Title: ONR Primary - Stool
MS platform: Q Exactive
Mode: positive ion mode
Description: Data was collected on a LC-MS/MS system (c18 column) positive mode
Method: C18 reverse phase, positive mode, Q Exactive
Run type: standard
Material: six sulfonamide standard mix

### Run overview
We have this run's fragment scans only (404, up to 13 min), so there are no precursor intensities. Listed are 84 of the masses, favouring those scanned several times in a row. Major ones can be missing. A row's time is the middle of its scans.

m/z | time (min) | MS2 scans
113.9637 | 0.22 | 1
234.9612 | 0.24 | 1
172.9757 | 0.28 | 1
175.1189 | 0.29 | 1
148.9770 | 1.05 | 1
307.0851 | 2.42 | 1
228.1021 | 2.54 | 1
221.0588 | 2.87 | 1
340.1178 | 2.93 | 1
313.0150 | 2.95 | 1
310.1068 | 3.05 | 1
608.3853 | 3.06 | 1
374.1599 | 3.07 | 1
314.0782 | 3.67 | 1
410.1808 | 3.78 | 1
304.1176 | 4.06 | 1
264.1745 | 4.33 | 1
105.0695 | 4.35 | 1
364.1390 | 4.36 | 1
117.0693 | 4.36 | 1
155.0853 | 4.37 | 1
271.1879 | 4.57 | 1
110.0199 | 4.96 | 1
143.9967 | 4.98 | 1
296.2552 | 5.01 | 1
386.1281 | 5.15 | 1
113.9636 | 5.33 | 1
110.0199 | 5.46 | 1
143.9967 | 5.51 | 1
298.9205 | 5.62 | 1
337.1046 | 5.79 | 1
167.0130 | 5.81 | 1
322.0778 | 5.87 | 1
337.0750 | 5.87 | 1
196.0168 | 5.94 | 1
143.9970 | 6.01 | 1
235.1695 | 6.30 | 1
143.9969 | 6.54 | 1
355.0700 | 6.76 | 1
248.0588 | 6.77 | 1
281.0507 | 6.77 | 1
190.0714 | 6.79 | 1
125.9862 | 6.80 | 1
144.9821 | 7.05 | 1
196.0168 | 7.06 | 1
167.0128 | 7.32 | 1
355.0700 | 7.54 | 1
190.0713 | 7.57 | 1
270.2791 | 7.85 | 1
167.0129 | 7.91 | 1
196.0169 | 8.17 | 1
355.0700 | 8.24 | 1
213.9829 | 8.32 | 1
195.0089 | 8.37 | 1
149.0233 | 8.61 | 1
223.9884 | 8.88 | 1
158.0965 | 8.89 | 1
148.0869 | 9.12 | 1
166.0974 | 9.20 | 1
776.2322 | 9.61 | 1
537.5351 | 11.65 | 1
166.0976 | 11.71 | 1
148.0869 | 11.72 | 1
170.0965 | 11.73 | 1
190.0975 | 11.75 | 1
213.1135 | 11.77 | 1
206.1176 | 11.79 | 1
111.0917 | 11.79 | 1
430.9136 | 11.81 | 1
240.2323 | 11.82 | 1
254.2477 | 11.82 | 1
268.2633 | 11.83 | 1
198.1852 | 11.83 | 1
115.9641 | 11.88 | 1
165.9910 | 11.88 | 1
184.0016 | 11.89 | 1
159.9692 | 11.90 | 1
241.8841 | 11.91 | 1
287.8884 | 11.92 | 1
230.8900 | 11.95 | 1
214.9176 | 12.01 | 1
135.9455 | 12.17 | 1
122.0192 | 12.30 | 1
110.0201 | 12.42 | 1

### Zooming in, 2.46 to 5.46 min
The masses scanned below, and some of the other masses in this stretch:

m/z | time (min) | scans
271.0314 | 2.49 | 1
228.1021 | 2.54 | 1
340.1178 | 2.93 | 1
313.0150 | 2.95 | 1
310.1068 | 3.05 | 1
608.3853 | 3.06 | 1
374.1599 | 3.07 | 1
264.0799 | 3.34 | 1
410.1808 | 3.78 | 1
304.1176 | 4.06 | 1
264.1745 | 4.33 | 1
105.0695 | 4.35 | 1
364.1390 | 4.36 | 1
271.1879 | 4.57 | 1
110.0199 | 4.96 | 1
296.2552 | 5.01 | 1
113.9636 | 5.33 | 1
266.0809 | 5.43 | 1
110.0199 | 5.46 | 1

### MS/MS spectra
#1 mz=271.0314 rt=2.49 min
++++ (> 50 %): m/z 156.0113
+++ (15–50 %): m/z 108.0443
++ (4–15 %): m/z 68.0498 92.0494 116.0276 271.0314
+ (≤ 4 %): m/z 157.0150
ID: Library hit: sulfamethizole; C9H10N4O2S2; [M+H]+; Cc1nnc(NS(=O)(=O)c2ccc(N)cc2)s1. Isomers are not excluded. (Benzenoids > Benzene and substituted derivatives).
Peak assignments:
- 271.0314 = precursor
- 156.0113 = C6H6NO2S+ (*S(=O)(=O)c1ccc(N)cc1)
- 116.0276 = C3H6N3S+
- 108.0443 = C6H6NO+
- 92.0494 = C6H6N+ (*c1ccc(N)cc1)

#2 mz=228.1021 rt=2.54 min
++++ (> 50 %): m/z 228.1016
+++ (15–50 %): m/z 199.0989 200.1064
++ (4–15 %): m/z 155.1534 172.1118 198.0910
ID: C14H14NO2+; most likely C14H13NO2 as [M+H]+. No structure assigned. Estimated probability 0.74.
Peak assignments:
- 228.1016 = precursor
- 200.1064 = C13H14NO+
- 199.0989 = C13H13NO+•
- 198.0910 = C13H12NO+
- 172.1118 = C12H14N+

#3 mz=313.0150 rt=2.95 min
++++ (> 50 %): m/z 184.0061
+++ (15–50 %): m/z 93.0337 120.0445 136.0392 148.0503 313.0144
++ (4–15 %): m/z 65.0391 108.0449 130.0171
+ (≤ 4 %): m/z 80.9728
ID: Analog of Sulfachloropyridazine (Nc1ccc(S(=O)(=O)Nc2ccc(Cl)nn2)cc1); mass difference +27.9949, +CO. Formula C11H9ClN4O3S, [M+H]+. The formula is firmer than the structure.
Peak assignments:
- 313.0144 = precursor
- 184.0061 = C7H6NO3S+
- 148.0503 = C7H6N3O+
- 136.0392 = C7H6NO2+
- 130.0171 = C4H5ClN3+
- 120.0445 = C7H6NO+
- 108.0449 = C6H6NO+
- 93.0337 = C6H5O+
- 65.0391 = C5H5+

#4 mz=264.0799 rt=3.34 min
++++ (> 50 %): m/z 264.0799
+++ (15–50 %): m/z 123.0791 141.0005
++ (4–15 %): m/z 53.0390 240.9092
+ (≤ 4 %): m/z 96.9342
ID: C12H14N3O2S+; most likely C12H13N3O2S as [M+H]+. No structure assigned. Estimated probability 0.97. Class: Benzene and substituted derivatives.
Peak assignments:
- 264.0799 = precursor
- 141.0005 = C6H5O2S+
- 123.0791 = C6H9N3+•
- 53.0390 = C4H5+
Possible structures for C12H13N3O2S [M+H]+ (probability):
- N-(4,6-dimethylpyrimidin-2-yl)benzenesulfonamide, Cc1cc(C)nc(NS(=O)(=O)c2ccccc2)n1 0.39
- something else 0.61

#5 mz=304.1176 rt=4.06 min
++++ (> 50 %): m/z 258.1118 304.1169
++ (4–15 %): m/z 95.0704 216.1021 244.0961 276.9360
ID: The ion is C16H18NO5+. Estimated probability 0.92.
Peak assignments:
- 304.1169 = precursor
- 258.1118 = C15H16NO3+
- 244.0961 = C14H14NO3+
- 216.1021 = C13H14NO2+
Possible structures for C16H17NO5 [M+H]+ (probability):
- CC(C)CC(N=Cc1c(O)c2ccccc2oc1=O)C(=O)O 0.24
- something else 0.76

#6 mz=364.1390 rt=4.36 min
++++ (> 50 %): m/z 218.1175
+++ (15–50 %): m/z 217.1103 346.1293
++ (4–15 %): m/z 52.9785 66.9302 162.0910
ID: C18H22NO7+; most likely C18H21NO7 as [M+H]+. No structure assigned. Estimated probability 0.71.
Peak assignments:
- 346.1293 = C18H20NO6+
- 218.1175 = C13H16NO2+
- 217.1103 = C13H15NO2+•
- 162.0910 = C10H12NO+

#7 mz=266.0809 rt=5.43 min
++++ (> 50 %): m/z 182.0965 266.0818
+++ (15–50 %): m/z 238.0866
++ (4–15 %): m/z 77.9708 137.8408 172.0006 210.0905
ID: The ion is C16H12NO3+. Estimated probability 0.95.
Peak assignments:
- 266.0818 = precursor
- 238.0866 = C15H12NO2+
- 210.0905 = C14H12NO+
- 182.0965 = C13H12N+

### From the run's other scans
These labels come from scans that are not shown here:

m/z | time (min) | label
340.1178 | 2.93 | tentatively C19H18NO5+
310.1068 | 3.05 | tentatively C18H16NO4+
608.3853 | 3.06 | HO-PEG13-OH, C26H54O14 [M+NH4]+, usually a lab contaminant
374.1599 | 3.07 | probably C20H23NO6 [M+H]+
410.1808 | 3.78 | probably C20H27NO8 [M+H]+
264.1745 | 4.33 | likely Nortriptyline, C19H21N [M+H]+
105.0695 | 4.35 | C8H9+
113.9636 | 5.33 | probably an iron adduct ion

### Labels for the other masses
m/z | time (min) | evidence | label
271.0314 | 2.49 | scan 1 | putatively sulfamethizole, C9H10N4O2S2 [M+H]+, often an added standard
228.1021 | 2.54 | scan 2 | probably C14H13NO2 [M+H]+
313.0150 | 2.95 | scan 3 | probably C11H9ClN4O3S [M+H]+
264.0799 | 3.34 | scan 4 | probably C12H13N3O2S [M+H]+
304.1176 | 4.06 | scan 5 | C16H18NO5+
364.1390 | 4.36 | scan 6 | probably C18H21NO7 [M+H]+
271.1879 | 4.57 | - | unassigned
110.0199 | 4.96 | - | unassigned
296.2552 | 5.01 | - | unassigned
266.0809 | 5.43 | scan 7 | C16H12NO3+
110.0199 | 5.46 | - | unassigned